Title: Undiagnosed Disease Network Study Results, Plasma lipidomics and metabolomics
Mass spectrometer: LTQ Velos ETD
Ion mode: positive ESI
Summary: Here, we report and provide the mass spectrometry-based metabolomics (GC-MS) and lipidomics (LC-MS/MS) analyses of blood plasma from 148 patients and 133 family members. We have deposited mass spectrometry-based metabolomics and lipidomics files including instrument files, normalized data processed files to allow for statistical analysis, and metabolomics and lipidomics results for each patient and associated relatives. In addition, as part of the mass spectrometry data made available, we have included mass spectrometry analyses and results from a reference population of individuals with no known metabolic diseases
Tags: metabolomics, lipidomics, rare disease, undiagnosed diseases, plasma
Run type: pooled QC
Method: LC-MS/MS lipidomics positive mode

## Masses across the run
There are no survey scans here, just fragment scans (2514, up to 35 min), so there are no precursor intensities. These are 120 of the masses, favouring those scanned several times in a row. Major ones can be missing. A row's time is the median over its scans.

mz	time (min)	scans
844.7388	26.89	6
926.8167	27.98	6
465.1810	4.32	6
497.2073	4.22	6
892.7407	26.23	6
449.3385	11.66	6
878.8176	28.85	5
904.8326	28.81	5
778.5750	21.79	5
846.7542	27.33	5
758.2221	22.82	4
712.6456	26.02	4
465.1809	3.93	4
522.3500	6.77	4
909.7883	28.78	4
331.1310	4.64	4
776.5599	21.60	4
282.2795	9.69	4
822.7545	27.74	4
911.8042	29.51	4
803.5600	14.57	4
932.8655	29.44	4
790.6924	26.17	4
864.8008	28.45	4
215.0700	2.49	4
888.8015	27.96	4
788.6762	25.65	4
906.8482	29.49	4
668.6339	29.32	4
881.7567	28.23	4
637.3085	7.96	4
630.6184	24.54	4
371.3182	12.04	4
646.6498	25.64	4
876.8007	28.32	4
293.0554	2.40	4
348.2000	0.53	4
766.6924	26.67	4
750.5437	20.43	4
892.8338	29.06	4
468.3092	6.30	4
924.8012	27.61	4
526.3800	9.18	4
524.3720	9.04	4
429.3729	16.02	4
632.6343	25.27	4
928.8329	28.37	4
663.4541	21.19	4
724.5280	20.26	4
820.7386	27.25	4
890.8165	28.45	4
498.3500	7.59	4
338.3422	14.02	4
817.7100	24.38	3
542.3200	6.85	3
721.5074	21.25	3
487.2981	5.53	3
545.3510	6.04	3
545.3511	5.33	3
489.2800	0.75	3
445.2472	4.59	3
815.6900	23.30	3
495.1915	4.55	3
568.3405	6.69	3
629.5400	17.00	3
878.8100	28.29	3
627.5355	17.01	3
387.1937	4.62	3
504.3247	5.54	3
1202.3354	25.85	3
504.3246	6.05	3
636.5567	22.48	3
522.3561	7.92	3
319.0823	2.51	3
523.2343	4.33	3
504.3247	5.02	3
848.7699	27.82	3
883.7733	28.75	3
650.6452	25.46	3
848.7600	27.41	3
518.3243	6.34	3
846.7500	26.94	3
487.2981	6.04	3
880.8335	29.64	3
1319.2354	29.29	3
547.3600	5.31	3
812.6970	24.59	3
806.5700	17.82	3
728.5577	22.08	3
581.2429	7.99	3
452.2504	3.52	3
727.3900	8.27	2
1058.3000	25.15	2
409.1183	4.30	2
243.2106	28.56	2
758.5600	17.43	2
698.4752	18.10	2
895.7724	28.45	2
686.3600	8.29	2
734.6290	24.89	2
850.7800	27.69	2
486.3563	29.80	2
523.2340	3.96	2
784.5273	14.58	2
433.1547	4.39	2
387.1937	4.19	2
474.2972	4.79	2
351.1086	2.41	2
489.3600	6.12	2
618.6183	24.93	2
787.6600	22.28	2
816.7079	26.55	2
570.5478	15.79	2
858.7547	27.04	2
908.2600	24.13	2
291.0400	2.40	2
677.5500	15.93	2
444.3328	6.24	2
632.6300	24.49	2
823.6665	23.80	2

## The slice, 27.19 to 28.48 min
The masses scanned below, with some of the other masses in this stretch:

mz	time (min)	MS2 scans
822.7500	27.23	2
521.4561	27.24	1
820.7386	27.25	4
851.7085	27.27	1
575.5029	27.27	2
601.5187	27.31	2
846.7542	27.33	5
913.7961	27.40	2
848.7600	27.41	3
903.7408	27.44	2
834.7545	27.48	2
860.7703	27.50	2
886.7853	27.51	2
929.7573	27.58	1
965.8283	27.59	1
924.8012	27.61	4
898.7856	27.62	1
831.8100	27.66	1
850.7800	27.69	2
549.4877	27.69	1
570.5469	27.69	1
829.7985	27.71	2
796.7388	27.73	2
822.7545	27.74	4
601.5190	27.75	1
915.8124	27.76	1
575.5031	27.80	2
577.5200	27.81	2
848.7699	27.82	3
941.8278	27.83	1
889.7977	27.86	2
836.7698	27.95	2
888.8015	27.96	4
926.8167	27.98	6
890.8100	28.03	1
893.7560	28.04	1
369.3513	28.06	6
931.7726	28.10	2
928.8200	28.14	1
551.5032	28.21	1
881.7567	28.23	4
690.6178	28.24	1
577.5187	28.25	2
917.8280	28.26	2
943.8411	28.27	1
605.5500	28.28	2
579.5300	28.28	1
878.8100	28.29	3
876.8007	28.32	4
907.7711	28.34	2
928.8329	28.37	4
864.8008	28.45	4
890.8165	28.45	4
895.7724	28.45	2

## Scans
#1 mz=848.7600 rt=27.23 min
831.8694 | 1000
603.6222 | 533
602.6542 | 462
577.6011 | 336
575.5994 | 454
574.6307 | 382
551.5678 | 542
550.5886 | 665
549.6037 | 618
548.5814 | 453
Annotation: Ion formula probably C53H100NO6+. The selected precursor is its M+2 isotope peak.

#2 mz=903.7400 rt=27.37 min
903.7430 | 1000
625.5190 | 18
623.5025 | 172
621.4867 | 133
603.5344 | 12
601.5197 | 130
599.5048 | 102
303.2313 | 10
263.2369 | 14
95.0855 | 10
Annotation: Ion C57H100NaO6+, likely [M+Na]+ of C57H100O6; structure open. Class: Glycerolipids.
Peaks:
  95.0855 C7H11+
  263.2369 C18H31O+
  303.2313 C20H31O2+
  599.5048 C39H67O4+
  903.7430 precursor

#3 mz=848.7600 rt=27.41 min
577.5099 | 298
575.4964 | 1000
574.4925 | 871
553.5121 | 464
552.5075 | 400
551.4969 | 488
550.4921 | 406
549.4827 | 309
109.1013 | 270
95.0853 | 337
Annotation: Ion formula C53H100NO6+; adduct and structure open. The selected precursor is its M+2 isotope peak.

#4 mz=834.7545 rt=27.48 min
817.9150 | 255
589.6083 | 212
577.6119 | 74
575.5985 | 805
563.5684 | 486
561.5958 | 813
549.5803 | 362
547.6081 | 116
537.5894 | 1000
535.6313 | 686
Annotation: Ion formula probably C52H100NO6+.

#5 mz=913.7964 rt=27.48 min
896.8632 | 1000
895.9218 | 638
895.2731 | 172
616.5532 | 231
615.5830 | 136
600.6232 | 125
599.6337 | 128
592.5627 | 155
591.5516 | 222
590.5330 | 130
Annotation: Ion formula C57H105N2O6+; adduct and structure open. Another ion of the same compound would help confirm this.

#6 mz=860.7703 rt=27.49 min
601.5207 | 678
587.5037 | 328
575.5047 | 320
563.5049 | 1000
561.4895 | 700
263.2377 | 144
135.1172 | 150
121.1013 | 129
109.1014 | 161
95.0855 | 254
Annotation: Lipid: TG 51:3 (C54H98O6, [M+NH4]+).
Peaks:
  95.0855 C7H11+
  109.1014 C8H13+
  121.1013 C9H13+
  135.1172 C10H15+
  263.2377 C18H31O+
  561.4895 C36H65O4+
  563.5049 C36H67O4+
  575.5047 C37H67O4+
  587.5037 C38H67O4+
  601.5207 C39H69O4+

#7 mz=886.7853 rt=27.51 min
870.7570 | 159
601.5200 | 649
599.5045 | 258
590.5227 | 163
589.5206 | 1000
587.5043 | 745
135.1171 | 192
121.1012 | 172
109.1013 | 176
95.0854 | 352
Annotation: [M+NH4]+ of TG 53:4, C56H100O6 (rule-based lipid annotation).
Peaks:
  95.0854 C7H11+
  109.1013 C8H13+
  121.1012 C9H13+
  135.1171 C10H15+
  587.5043 C38H67O4+
  589.5206 C38H69O4+
  599.5045 C39H67O4+
  601.5200 C39H69O4+
  870.7570 C55H100NO6+ loss of CH4

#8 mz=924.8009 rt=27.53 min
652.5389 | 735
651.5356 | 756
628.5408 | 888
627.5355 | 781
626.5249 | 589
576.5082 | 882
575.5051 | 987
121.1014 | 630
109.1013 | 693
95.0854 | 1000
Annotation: Ion formula C59H106NO6+; adduct and structure open. Class: Glycerolipids.
Peaks:
  95.0854 C7H11+
  109.1013 C8H13+
  121.1014 C9H13+
  575.5051 C37H67O4+
  626.5249 C41H70O4+•
  627.5355 C41H71O4+
  628.5408 C41H72O4+•
  651.5356 C43H71O4+

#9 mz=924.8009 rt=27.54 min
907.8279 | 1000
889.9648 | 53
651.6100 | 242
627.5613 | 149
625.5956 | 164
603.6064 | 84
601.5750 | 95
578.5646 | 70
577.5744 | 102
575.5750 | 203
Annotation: Ion formula probably C59H106NO6+. This scan alone may not settle the call. Much of the strong signal is not assigned to this ion.

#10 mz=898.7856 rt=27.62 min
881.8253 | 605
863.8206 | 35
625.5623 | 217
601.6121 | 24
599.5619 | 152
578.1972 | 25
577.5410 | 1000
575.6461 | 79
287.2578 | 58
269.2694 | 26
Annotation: Ion formula probably C57H104NO6+.
Peaks:
  287.2578 C17H35O3+
  599.5619 C37H75O5+

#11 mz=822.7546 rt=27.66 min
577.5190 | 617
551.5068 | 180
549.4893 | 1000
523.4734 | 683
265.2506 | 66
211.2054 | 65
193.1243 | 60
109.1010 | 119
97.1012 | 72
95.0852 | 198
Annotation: Lipid: TG 48:1 (C51H96O6, [M+NH4]+).
Peaks:
  95.0852 C7H11+
  97.1012 C7H13+
  109.1010 C8H13+
  211.2054 C14H27O+
  523.4734 C33H63O4+
  549.4893 C35H65O4+
  577.5190 C37H69O4+

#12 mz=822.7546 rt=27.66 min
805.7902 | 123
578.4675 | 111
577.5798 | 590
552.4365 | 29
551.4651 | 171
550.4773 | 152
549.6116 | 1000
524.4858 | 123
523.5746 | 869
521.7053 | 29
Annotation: Ion formula probably C51H100NO6+.

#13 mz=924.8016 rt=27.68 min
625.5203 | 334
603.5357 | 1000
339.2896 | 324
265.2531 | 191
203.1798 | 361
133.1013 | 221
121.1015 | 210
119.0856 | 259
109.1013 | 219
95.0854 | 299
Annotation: Lipid: TG 56:6 (C59H102O6, [M+NH4]+).
Peaks:
  95.0854 C7H11+
  109.1013 C8H13+
  119.0856 C9H11+
  121.1015 C9H13+
  133.1013 C10H13+
  203.1798 C15H23+
  265.2531 C18H33O+
  339.2896 C21H39O3+
  603.5357 C39H71O4+
  625.5203 C41H69O4+

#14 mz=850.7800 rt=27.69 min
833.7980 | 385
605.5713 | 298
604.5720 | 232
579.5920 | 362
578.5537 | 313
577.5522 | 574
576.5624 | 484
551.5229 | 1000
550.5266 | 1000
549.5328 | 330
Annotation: Ion formula probably C53H102NO6+. The selected precursor is its M+2 isotope peak.

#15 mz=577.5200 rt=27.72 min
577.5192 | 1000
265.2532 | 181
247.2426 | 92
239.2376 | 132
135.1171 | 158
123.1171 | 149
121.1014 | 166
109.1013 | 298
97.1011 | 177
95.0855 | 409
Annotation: Ion formula C37H69O4+; adduct and structure open.
Peaks:
  95.0855 C7H11+
  97.1011 C7H13+
  109.1013 C8H13+
  121.1014 C9H13+
  123.1171 C9H15+
  135.1171 C10H15+
  239.2376 C16H31O+
  247.2426 C18H31+
  265.2532 C18H33O+
  577.5192 precursor

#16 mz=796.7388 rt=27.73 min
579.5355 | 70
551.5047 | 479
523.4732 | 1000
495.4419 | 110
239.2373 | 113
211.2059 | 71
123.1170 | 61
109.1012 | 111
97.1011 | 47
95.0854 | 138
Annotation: Level 3: TG 46:0 | C49H94O6 | [M+NH4]+.
Peaks:
  95.0854 C7H11+
  97.1011 C7H13+
  109.1012 C8H13+
  123.1170 C9H15+
  211.2059 C14H27O+
  239.2373 C16H31O+
  495.4419 C31H59O4+
  523.4732 C33H63O4+
  551.5047 C35H67O4+
  579.5355 C37H71O4+

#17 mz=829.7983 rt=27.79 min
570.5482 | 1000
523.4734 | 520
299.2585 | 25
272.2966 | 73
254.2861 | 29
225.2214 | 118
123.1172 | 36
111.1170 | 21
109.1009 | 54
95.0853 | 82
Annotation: Low-mass fragments fit 109.1009 C8H13+, 95.0853 C7H11+. No confident formula. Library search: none.

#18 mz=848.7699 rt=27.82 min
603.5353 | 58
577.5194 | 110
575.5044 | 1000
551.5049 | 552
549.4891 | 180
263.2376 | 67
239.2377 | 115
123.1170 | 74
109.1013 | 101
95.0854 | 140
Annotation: [M+NH4]+ of TG 50:2, C53H98O6 (rule-based lipid annotation). Only the total of carbons and double bonds is known.
Peaks:
  95.0854 C7H11+
  109.1013 C8H13+
  123.1170 C9H15+
  239.2377 C16H31O+
  263.2376 C18H31O+
  549.4891 C35H65O4+
  551.5049 C35H67O4+
  575.5044 C37H67O4+
  577.5194 C37H69O4+
  603.5353 C39H71O4+

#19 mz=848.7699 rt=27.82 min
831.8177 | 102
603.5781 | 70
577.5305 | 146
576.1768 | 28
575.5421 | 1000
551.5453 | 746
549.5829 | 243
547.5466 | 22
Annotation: Ion formula C53H102NO6+; adduct and structure open. This scan alone may not settle the call.
Peaks:
  575.5421 C38H71O3+

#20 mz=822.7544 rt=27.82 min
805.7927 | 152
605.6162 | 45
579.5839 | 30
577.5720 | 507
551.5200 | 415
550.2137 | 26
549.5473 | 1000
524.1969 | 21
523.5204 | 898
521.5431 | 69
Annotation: Ion formula C51H100NO6+; adduct and structure open. This scan alone may not settle the call.

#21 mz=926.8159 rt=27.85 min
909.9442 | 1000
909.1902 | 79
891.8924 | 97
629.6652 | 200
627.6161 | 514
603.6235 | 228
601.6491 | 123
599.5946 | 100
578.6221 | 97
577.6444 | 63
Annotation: Ion formula probably C59H108NO6+.

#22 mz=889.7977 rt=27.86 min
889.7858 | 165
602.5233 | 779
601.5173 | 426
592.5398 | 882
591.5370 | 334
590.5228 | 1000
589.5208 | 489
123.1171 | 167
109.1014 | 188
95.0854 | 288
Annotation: Ion formula probably C55H105N2O6+. Another ion of the same compound would help confirm this.
Peaks:
  95.0854 C7H11+
  109.1014 C8H13+
  123.1171 C9H15+
  589.5208 C38H69O4+
  591.5370 C38H71O4+

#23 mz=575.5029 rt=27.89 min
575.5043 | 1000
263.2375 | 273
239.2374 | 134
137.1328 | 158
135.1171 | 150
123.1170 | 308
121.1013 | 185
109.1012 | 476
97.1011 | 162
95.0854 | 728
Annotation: Ion formula C37H67O4+; adduct and structure open.
Peaks:
  95.0854 C7H11+
  97.1011 C7H13+
  109.1012 C8H13+
  121.1013 C9H13+
  123.1170 C9H15+
  135.1171 C10H15+
  137.1328 C10H17+
  239.2374 C16H31O+
  263.2375 C18H31O+
  575.5043 precursor

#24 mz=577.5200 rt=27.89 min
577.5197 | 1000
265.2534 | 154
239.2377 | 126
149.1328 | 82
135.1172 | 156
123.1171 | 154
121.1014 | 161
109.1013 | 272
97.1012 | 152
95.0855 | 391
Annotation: Ion formula C37H69O4+; adduct and structure open. Class: Glycerolipids.
Peaks:
  95.0855 C7H11+
  97.1012 C7H13+
  109.1013 C8H13+
  121.1014 C9H13+
  123.1171 C9H15+
  135.1172 C10H15+
  149.1328 C11H17+
  239.2377 C16H31O+
  265.2534 C18H33O+
  577.5197 precursor

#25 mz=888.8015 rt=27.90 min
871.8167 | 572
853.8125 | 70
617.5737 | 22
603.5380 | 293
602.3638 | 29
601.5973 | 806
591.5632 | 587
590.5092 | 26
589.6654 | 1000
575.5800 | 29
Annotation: Ion formula probably C56H106NO6+.

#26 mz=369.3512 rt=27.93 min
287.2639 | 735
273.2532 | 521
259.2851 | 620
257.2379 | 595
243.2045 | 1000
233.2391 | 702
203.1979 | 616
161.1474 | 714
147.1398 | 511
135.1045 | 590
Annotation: Ion formula probably C27H45+. This scan alone may not settle the call. Much of the strong signal is not assigned to this ion.

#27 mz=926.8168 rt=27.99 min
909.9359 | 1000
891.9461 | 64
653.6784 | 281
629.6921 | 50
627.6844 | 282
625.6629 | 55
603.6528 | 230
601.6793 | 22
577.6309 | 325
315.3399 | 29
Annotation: Ion formula probably C59H108NO6+.

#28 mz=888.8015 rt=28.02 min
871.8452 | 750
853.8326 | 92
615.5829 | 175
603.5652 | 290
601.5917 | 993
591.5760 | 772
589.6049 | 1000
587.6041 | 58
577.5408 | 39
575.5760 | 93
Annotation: Ion formula C56H106NO6+; adduct and structure open. This scan alone may not settle the call.

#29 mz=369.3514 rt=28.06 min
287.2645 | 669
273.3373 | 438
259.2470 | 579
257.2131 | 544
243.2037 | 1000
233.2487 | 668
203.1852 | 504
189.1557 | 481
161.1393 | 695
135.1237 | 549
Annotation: Ion formula probably C27H45+. This scan alone may not settle the call. Much of the strong signal is not assigned to this ion.

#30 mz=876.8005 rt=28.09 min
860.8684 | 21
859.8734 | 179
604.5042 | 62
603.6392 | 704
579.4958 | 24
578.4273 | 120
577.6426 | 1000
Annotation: Ion formula C55H106NO6+; adduct and structure open. This scan alone may not settle the call. Much of the strong signal is not assigned to this ion.

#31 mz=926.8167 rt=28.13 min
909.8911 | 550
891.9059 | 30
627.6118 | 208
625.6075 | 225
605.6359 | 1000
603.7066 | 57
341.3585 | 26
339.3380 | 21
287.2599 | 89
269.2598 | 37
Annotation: Ion formula probably C59H108NO6+.

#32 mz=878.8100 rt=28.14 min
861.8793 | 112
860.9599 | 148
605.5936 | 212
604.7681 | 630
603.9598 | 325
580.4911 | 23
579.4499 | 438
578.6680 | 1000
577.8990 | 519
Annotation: Ion formula probably C55H106NO6+. The selected precursor is its M+2 isotope peak.

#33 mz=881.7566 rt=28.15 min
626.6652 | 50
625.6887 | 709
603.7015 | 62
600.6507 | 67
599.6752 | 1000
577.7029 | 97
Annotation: Ion formula C55H102NaO6+; adduct and structure open. This scan alone may not settle the call.

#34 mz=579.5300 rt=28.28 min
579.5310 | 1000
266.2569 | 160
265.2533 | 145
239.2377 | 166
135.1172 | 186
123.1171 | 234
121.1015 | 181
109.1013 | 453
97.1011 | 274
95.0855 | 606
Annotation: Low-mass fragments fit 135.1172 C10H15+, 123.1171 C9H15+, 121.1015 C9H13+, 109.1013 C8H13+, 97.1011 C7H13+, 95.0855 C7H11+. No confident formula. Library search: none.

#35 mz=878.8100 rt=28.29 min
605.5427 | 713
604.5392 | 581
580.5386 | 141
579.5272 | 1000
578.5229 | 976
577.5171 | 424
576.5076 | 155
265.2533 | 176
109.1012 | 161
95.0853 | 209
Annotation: Ion formula probably C55H106NO6+. The selected precursor is its M+2 isotope peak.

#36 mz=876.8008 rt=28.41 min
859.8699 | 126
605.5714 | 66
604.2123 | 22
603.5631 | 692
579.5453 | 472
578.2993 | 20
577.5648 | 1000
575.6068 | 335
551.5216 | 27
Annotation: Ion formula C55H106NO6+; adduct and structure open. This scan alone may not settle the call.

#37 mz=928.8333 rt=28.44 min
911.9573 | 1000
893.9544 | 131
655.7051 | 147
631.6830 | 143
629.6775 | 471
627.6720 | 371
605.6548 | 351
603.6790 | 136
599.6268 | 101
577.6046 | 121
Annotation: Ion formula probably C59H110NO6+. This scan alone may not settle the call.

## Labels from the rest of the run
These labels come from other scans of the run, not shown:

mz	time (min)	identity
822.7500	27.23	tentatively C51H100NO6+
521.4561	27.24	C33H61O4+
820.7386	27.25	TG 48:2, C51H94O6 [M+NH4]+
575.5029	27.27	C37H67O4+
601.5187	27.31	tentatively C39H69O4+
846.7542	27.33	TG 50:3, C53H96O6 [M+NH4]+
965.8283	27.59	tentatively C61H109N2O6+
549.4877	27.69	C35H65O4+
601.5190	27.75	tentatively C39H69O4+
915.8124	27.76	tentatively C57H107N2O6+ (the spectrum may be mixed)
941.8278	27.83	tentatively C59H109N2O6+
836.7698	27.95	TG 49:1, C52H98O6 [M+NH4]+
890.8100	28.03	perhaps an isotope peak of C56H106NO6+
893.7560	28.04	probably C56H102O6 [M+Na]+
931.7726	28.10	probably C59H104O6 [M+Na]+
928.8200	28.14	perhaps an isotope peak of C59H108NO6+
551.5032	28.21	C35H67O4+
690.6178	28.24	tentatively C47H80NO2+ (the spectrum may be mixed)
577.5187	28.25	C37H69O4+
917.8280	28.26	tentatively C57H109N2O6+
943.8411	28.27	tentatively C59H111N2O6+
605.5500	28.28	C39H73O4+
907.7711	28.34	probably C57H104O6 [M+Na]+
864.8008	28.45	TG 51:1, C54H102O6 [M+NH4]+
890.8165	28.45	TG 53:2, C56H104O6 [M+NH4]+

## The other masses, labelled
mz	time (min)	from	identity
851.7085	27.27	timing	probably [M+Na]+ of the molecule that gives 846.7542 (TG 50:3)
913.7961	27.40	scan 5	probably C57H105N2O6+
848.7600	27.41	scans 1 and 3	perhaps an isotope peak of C53H100NO6+
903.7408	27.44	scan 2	probably C57H100O6 [M+Na]+
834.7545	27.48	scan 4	tentatively C52H100NO6+
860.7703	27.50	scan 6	TG 51:3, C54H98O6 [M+NH4]+
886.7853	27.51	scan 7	TG 53:4, C56H100O6 [M+NH4]+
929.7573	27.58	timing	probably [M+Na]+ of the molecule that gives 924.8012 (TG 56:6)
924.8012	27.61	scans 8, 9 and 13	TG 56:6, C59H102O6 [M+NH4]+
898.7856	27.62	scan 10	tentatively C57H104NO6+
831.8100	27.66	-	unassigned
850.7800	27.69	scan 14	perhaps an isotope peak of C53H102NO6+
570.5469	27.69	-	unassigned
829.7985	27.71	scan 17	unassigned
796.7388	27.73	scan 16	TG 46:0, C49H94O6 [M+NH4]+
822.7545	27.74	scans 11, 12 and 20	TG 48:1, C51H96O6 [M+NH4]+
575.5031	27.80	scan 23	C37H67O4+
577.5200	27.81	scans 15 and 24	C37H69O4+
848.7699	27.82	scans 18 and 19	TG 50:2, C53H98O6 [M+NH4]+
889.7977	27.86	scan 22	tentatively C55H105N2O6+
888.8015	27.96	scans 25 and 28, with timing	probably [M+NH4]+ of the molecule that gives 893.7560 (C56H102O6)
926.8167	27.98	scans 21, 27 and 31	tentatively C59H108NO6+
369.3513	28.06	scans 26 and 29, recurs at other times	tentatively C27H45+ (the spectrum may be mixed) (perhaps background, or a peak's tail)
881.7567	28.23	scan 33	probably C55H102NaO6+
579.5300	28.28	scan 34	unassigned
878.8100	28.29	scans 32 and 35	perhaps an isotope peak of C55H106NO6+
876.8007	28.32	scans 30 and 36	probably C55H106NO6+ (the spectrum may be mixed)
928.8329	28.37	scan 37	tentatively C59H110NO6+
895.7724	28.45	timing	probably [M+Na]+ of the molecule that gives 890.8165 (TG 53:2)

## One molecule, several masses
- At 27.33 min, 2 masses probably come from one molecule, TG 50:3 (C53H96O6): 846.7542 [M+NH4]+ and 851.7085 [M+Na]+.
- At 27.61 min, 2 masses probably come from one molecule, TG 56:6 (C59H102O6): 924.8012 [M+NH4]+ and 929.7573 [M+Na]+.
- At 28.04 min, 2 masses probably come from one molecule, C56H102O6: 893.7560 [M+Na]+ and 888.8015 [M+NH4]+.
- At 28.45 min, 2 masses probably come from one molecule, TG 53:2 (C56H104O6): 890.8165 [M+NH4]+ and 895.7724 [M+Na]+.